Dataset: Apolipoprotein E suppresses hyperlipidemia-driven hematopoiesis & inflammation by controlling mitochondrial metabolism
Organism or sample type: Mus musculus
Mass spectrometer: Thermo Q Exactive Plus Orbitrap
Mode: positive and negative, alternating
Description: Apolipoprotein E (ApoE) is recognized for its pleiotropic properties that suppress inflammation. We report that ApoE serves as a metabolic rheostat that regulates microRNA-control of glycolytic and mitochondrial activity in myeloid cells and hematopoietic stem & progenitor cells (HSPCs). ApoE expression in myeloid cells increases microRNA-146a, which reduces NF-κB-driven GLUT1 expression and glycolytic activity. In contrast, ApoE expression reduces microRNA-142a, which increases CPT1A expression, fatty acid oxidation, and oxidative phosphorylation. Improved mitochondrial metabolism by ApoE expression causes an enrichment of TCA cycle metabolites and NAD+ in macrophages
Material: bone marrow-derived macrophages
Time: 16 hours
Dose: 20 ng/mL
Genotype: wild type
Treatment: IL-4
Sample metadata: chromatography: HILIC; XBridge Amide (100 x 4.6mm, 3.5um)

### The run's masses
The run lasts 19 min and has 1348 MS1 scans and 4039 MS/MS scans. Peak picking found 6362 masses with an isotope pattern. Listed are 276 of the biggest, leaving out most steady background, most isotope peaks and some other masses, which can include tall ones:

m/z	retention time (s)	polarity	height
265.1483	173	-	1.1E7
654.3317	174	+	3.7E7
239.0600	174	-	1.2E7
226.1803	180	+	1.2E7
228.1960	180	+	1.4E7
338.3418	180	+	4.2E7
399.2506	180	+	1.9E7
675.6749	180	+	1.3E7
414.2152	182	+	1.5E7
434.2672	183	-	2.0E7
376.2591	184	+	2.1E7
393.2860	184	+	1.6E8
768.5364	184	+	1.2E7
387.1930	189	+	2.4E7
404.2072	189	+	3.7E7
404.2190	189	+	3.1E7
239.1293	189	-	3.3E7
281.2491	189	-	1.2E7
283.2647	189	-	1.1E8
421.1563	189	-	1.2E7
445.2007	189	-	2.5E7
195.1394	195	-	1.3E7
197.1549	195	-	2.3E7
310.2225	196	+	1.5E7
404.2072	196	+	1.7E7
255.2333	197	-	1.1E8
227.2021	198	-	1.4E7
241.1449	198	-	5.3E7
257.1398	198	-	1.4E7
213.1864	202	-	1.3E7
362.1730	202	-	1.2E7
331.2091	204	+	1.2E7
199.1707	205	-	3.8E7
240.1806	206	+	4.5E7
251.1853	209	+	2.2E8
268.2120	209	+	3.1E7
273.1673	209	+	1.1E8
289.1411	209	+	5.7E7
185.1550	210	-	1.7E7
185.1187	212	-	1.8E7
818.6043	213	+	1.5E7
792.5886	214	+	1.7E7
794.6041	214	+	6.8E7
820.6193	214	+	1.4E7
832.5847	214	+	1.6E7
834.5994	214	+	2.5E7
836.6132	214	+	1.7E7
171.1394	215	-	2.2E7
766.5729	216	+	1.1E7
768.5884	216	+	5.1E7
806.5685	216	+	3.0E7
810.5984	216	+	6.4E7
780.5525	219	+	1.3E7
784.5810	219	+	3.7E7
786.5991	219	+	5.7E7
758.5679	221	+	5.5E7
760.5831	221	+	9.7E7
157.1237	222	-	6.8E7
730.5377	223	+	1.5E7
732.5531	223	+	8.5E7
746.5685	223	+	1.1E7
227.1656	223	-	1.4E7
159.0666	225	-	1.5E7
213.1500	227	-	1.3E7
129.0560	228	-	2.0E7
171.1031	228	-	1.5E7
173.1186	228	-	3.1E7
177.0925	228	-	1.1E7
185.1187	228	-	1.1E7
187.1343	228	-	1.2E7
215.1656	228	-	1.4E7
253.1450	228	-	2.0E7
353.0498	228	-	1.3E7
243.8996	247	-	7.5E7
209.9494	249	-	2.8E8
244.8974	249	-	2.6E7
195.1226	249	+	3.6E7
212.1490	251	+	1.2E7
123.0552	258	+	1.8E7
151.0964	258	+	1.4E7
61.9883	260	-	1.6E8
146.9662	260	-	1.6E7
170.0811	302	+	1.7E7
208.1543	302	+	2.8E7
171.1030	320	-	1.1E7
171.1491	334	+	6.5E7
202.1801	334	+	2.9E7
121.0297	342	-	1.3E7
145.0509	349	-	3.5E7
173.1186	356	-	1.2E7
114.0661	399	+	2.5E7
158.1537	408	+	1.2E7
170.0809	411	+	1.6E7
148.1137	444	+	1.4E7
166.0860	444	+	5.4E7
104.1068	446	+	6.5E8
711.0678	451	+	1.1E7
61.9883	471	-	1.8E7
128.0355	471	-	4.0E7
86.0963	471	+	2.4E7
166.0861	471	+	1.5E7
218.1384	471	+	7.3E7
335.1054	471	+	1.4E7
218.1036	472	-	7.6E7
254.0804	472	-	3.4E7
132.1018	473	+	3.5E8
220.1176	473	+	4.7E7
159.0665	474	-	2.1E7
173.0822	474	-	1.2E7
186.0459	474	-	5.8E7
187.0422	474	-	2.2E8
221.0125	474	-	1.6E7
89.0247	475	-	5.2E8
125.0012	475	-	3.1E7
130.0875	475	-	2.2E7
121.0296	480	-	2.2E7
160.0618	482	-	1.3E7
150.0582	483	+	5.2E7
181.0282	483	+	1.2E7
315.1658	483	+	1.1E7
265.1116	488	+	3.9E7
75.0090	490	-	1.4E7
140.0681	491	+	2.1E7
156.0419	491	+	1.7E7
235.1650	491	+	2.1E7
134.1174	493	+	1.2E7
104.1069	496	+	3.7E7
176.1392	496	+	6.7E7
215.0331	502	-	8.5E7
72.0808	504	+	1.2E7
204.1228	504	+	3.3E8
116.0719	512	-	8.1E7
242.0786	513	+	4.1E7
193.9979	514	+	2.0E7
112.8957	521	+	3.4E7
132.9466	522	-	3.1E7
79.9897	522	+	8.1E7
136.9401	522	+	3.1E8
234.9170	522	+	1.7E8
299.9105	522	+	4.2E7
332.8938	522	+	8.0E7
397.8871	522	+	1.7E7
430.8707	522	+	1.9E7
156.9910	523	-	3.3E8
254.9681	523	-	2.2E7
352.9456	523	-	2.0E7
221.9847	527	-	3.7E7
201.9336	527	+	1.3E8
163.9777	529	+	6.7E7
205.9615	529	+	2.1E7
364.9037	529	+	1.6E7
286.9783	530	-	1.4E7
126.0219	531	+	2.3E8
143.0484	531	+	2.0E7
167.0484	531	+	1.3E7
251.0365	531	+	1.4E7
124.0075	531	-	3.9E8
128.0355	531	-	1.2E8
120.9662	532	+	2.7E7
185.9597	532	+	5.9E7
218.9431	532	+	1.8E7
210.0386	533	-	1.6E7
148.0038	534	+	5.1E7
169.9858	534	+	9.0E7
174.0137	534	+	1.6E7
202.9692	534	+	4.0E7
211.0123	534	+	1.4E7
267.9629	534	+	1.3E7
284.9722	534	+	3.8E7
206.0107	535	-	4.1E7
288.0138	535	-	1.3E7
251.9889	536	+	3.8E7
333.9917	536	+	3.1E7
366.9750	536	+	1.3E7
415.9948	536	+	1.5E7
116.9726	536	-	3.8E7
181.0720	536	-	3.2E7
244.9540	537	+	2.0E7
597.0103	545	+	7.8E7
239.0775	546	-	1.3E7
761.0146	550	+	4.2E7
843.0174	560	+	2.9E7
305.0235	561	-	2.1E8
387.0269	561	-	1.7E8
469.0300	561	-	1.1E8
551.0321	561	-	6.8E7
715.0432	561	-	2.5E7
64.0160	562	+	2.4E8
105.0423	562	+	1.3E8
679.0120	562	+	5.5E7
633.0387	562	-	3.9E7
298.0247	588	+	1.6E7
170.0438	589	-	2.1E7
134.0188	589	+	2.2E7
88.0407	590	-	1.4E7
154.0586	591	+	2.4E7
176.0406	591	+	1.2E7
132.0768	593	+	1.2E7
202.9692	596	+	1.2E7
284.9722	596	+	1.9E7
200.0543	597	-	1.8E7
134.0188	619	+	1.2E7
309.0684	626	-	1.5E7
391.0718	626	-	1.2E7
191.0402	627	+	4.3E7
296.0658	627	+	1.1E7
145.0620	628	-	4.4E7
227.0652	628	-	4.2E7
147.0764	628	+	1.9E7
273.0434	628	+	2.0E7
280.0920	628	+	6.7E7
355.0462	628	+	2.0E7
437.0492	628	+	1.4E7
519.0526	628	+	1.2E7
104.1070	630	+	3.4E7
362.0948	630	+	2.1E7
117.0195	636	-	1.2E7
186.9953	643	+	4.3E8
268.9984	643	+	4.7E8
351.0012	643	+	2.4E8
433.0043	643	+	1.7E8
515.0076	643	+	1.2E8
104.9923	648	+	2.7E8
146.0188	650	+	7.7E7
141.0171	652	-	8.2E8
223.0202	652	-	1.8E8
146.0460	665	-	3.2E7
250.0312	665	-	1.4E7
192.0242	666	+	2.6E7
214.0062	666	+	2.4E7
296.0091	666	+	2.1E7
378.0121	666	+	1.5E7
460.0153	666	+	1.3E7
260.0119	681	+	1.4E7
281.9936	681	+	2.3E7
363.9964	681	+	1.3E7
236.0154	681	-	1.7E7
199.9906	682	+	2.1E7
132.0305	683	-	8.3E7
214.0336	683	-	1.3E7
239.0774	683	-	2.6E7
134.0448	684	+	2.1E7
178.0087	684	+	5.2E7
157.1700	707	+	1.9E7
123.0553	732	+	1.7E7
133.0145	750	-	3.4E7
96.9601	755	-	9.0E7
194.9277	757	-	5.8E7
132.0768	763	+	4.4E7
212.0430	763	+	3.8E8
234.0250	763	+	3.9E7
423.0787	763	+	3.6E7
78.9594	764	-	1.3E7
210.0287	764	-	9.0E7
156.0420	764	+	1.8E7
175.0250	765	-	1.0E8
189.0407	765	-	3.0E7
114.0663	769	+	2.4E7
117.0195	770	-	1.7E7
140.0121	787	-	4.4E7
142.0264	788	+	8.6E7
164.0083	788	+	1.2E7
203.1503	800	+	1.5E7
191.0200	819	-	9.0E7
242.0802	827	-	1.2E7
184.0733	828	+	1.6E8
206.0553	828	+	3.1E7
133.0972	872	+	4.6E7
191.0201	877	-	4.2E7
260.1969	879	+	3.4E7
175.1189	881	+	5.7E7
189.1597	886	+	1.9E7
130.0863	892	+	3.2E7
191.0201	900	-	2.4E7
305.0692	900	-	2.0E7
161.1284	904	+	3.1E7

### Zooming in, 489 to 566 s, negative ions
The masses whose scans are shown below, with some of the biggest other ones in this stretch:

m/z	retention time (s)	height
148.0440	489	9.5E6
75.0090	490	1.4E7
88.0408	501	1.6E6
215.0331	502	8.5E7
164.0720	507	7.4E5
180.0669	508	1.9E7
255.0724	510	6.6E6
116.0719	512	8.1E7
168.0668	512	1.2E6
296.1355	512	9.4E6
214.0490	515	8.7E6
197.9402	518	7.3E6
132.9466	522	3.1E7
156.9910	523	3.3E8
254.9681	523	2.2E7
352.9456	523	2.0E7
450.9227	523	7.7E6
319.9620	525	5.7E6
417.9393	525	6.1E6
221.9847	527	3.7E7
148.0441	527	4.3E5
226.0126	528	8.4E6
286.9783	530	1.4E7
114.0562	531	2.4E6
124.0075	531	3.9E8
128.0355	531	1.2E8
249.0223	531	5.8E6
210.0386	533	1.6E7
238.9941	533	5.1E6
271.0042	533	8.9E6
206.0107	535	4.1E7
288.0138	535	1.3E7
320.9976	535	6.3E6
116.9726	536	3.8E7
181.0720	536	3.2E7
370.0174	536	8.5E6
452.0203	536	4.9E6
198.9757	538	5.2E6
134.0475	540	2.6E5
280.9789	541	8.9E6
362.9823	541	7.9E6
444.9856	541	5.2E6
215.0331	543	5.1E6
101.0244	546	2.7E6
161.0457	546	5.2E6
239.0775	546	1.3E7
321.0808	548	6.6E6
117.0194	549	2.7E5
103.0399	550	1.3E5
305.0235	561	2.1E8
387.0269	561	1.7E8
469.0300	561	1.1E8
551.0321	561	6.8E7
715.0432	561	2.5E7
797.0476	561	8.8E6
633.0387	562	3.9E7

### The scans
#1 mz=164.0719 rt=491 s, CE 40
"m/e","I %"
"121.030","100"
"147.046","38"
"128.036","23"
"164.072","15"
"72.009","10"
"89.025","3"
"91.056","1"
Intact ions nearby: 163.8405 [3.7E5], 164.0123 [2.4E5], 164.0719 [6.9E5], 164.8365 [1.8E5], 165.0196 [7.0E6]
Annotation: Likely Phenylalanine, NC(Cc1ccccc1)C(=O)O (C9H11NO2, [M-H]-).
Structure candidates for C9H11NO2 [M-H]-, most likely first: Phenylalanine, NC(Cc1ccccc1)C(=O)O (70%); not listed (30%)
Peak assignments: 164.072 = C9H10NO2- precursor; 147.046 = C9H7O2-; 121.030 = C7H5O2-; 72.009 = C2H2NO2-

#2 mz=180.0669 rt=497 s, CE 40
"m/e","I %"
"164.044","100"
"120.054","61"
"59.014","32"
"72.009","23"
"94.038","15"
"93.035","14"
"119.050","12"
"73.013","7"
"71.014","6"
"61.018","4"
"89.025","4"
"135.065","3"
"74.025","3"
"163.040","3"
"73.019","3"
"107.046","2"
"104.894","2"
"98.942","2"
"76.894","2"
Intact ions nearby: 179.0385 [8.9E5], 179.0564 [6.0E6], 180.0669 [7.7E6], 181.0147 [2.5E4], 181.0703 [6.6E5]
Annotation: The ion is C9H10NO3-. Some main peaks are unassigned, so the spectrum may be mixed.

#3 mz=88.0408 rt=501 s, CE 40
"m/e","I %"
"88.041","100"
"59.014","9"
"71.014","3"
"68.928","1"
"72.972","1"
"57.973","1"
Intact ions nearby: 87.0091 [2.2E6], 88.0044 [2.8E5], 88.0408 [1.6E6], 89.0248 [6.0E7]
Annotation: Tentatively beta-Alanine, NCCC(=O)O or a related isomer (C3H7NO2, [M-H]-). Class: Carboxylic acids and derivatives.
Structure candidates for C3H7NO2 [M-H]-, most likely first: beta-Alanine, NCCC(=O)O (39%); 3-aminoprop-1-ene-1,2-diol, NCC(O)=CO (4%); not listed (57%)
Peak assignments: 88.041 = C3H6NO2- precursor; 71.014 = C3H3O2-; 59.014 = C2H3O2-

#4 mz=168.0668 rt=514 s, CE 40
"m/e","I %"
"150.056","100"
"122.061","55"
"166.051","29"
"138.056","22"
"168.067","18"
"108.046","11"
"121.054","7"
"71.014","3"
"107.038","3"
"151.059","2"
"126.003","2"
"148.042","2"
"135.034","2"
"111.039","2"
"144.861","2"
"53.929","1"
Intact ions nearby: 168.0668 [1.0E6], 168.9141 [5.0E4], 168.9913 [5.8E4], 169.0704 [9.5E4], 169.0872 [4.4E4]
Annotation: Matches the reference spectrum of pyridoxine. Formula C8H11NO3, ion [M-H]-, structure Cc1ncc(CO)c(CO)c1O. (Organoheterocyclic compounds / Pyridines and derivatives).
Peak assignments: 168.067 = C8H10NO3- precursor; 150.056 = C8H8NO2-; 138.056 = C7H8NO2-; 122.061 = C7H8NO-; 108.046 = C6H6NO-

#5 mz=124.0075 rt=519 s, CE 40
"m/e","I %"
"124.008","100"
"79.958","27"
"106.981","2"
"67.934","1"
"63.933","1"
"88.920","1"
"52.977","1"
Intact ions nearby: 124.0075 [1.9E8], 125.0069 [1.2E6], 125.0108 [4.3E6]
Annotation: [M-H]- of C2H7NO3S; best candidate, uncertain: Taurine, NCCS(=O)(=O)O. Class: Organic sulfonic acids and derivatives.
Structure candidates for C2H7NO3S [M-H]-, most likely first: Taurine, NCCS(=O)(=O)O (64%); not listed (36%)
Peak assignments: 124.008 = C2H6NO3S- precursor; 106.981 = C2H3O3S-

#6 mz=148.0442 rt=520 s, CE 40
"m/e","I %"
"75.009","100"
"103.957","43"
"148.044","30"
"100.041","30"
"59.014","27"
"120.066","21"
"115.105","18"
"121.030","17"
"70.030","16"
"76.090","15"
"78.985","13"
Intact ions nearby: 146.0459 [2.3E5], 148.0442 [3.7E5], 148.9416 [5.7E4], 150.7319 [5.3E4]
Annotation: The ion is C5H10NO2S-. This scan alone may not settle the call. Some main peaks are unassigned, so the spectrum may be mixed.

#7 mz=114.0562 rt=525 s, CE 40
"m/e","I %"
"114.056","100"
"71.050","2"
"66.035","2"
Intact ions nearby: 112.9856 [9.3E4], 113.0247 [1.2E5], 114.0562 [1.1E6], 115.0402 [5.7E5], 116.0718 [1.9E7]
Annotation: Ion C5H8NO2-, likely [M-H]- of C5H9NO2; structure open. This scan alone may not settle the call.
Peak assignments: 114.056 = C5H8NO2- precursor; 71.050 = C4H7O-; 66.035 = C4H4N-

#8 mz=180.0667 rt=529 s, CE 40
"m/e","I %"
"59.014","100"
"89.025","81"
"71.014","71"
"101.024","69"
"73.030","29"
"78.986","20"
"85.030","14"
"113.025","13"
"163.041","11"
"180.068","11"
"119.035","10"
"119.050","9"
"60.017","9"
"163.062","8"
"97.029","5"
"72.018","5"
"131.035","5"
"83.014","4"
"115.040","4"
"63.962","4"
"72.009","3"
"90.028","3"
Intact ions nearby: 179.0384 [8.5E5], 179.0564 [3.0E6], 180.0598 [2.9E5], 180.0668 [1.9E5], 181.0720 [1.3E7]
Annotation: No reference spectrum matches. No confident formula. Fragments with one fitting formula: 113.025 C5H5O3-, 101.024 C4H5O3-, 85.030 C4H5O2-, 73.030 C3H5O2-, 71.014 C3H3O2-, 59.014 C2H3O2-. The spectrum may be mixed.

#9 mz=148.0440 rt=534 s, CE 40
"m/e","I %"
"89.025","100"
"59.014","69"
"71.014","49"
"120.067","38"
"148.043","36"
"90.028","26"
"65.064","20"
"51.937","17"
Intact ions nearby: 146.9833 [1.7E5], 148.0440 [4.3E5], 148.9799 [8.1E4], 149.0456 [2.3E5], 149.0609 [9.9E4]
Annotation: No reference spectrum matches. No confident formula. Fragments with one fitting formula: 71.014 C3H3O2-, 59.014 C2H3O2-.

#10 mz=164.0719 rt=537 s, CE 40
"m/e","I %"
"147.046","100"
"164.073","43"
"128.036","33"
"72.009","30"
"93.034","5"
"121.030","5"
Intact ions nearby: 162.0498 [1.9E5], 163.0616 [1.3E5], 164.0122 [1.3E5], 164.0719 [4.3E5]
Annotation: Likely Phenylalanine, NC(Cc1ccccc1)C(=O)O or a close isomer (C9H11NO2, [M-H]-). Class: Carboxylic acids and derivatives.
Structure candidates for C9H11NO2 [M-H]-, most likely first: Phenylalanine, NC(Cc1ccccc1)C(=O)O (47%); not listed (53%)
Peak assignments: 164.073 = C9H10NO2- precursor; 147.046 = C9H7O2-; 121.030 = C7H5O2-; 93.034 = C6H5O-; 72.009 = C2H2NO2-

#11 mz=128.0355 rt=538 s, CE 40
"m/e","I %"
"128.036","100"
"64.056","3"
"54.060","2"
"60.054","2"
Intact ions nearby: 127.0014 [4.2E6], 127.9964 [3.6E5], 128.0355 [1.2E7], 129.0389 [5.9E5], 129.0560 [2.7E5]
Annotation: The ion is C5H6NO3-.

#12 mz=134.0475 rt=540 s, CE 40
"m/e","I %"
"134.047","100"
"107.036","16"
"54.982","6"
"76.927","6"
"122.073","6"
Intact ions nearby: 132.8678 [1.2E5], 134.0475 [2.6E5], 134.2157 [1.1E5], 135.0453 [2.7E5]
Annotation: The ion is C5H4N5-.

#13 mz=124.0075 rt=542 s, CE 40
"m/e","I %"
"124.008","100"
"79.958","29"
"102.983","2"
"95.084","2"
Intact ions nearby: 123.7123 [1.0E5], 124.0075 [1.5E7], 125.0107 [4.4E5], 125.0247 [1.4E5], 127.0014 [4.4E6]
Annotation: [M-H]- of C2H7NO3S; best candidate, uncertain: Taurine, NCCS(=O)(=O)O.
Structure candidates for C2H7NO3S [M-H]-, most likely first: Taurine, NCCS(=O)(=O)O (52%); dimethylsulfamic acid, CN(C)S(=O)(=O)O (4%); not listed (44%)

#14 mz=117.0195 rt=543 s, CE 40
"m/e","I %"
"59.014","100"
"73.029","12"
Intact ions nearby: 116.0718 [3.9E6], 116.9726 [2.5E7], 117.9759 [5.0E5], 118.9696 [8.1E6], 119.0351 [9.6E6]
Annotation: The ion is C4H5O4-.
Peak assignments: 73.029 = C3H5O2-; 59.014 = C2H3O2-

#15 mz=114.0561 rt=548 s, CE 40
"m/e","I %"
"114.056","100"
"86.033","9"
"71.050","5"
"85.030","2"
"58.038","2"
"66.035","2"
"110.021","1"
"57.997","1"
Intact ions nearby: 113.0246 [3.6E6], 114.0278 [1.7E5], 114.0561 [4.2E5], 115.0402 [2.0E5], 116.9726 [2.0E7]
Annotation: The ion is C5H8NO2-.

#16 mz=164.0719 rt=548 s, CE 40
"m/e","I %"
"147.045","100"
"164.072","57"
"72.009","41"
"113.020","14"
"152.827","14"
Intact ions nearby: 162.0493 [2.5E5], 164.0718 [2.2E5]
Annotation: Ion C9H10NO2-, likely [M-H]- of C9H11NO2; structure open.
Structure candidates for C9H11NO2 [M-H]-, most likely first: Phenylalanine, NC(Cc1ccccc1)C(=O)O (12%); not listed (88%)
Peak assignments: 164.072 = C9H10NO2- precursor; 147.045 = C9H7O2-; 72.009 = C2H2NO2-

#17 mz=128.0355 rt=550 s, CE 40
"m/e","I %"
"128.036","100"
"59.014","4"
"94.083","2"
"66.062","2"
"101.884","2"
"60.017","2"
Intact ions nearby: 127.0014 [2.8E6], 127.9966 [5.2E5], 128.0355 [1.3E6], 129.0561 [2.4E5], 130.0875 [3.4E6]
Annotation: The ion is C5H6NO3-.

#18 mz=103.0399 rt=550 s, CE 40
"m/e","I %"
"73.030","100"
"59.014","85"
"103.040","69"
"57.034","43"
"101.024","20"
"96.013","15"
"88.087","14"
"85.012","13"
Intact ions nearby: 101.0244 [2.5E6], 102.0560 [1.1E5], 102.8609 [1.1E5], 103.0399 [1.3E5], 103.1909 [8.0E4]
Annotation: The ion is C4H7O3-. Class: Organooxygen compounds.
Peak assignments: 103.040 = C4H7O3- precursor; 73.030 = C3H5O2-; 59.014 = C2H3O2-; 57.034 = C3H5O-

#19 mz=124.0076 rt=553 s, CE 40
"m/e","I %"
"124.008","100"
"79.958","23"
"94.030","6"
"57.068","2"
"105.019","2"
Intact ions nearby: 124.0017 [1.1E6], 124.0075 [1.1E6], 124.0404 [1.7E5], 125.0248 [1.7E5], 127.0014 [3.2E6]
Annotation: Tentatively Taurine, NCCS(=O)(=O)O or a related isomer (C2H7NO3S, [M-H]-). The spectrum may be mixed.
Structure candidates for C2H7NO3S [M-H]-, most likely first: Taurine, NCCS(=O)(=O)O (48%); dimethylsulfamic acid, CN(C)S(=O)(=O)O (5%); ethylsulfamic acid, CCNS(=O)(=O)O (4%); not listed (43%)

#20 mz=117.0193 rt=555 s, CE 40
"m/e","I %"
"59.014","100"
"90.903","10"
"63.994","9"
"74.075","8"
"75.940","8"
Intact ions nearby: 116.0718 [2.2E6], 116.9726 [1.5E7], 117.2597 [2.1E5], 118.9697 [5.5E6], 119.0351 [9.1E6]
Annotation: The ion is C4H5O4-.
Peak assignments: 59.014 = C2H3O2-

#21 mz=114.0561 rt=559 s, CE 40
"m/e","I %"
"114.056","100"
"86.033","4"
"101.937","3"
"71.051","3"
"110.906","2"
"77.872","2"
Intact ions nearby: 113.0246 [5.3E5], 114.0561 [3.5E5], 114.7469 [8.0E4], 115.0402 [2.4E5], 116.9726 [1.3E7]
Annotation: Best ion formula, uncertain: C5H8NO2-.

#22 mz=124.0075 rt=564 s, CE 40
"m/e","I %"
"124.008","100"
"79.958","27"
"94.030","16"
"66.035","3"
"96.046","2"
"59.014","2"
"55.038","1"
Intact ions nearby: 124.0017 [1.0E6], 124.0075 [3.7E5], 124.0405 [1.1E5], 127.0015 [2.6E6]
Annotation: Likely Taurine, NCCS(=O)(=O)O or a close isomer (C2H7NO3S, [M-H]-). Class: Organic sulfonic acids and derivatives. The spectrum may be mixed.
Structure candidates for C2H7NO3S [M-H]-, most likely first: Taurine, NCCS(=O)(=O)O (49%); dimethylsulfamic acid, CN(C)S(=O)(=O)O (5%); not listed (46%)
Peak assignments: 124.008 = C2H6NO3S- precursor; 59.014 = C2H3O2-

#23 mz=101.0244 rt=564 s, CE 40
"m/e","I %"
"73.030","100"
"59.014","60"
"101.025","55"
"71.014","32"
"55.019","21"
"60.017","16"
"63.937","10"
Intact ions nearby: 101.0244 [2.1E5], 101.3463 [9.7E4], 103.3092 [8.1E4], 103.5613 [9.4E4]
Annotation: The ion is C4H5O3-.
Peak assignments: 101.025 = C4H5O3- precursor; 73.030 = C3H5O2-; 71.014 = C3H3O2-; 59.014 = C2H3O2-; 55.019 = C3H3O-

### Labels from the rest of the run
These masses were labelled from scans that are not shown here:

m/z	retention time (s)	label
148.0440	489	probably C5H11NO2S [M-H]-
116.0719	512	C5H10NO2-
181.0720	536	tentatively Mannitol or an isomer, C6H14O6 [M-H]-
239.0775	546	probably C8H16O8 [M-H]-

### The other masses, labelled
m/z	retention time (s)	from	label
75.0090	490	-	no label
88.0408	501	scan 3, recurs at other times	tentatively beta-Alanine or an isomer, C3H7NO2 [M-H]- (perhaps background, or a peak's tail)
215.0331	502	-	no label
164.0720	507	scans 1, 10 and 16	likely Phenylalanine, C9H11NO2 [M-H]-
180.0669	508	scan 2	probably C9H10NO3- (the spectrum may be mixed)
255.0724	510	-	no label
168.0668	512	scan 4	putatively pyridoxine, C8H11NO3 [M-H]-
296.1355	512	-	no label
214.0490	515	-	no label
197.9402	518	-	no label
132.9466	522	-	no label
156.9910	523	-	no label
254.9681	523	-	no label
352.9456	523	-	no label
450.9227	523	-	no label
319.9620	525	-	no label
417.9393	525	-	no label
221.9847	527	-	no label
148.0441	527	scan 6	probably C5H10NO2S- (the spectrum may be mixed)
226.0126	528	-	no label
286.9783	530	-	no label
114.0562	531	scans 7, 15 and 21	probably C5H9NO2 [M-H]-
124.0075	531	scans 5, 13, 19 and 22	likely Taurine or an isomer, C2H7NO3S [M-H]- (the spectrum may be mixed)
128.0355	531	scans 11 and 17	probably C5H6NO3-
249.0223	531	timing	probably [2M-H]- of the molecule that gives 124.0075 (likely Taurine or an isomer)
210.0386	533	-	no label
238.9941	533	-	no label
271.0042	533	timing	probably [2M+Na-2H]- of the molecule that gives 124.0075 (likely Taurine or an isomer)
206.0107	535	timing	probably [M-H+CH3COONa]- of the molecule that gives 124.0075 (likely Taurine or an isomer)
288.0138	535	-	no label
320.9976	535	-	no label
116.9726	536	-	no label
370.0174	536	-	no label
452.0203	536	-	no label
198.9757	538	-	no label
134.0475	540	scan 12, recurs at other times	probably C5H4N5- (perhaps background, or a peak's tail)
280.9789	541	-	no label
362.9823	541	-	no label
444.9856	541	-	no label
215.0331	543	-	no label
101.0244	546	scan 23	C4H5O3-
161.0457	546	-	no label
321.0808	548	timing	probably [M-H+CH3COONa]- of the molecule that gives 239.0775 (C8H16O8)
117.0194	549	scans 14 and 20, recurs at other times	C4H5O4- (perhaps background, or a peak's tail)
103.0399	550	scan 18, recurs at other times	C4H7O3- (perhaps background, or a peak's tail)
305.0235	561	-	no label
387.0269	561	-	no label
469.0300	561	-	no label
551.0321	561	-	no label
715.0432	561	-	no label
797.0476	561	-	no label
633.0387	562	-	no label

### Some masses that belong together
- At 531 s, 4 masses probably come from one molecule, likely Taurine or an isomer (C2H7NO3S): 124.0075 [M-H]-, 206.0107 [M-H+CH3COONa]-, 249.0223 [2M-H]- and 271.0042 [2M+Na-2H]-.
- At 546 s, 2 masses probably come from one molecule, C8H16O8: 239.0775 [M-H]- and 321.0808 [M-H+CH3COONa]-.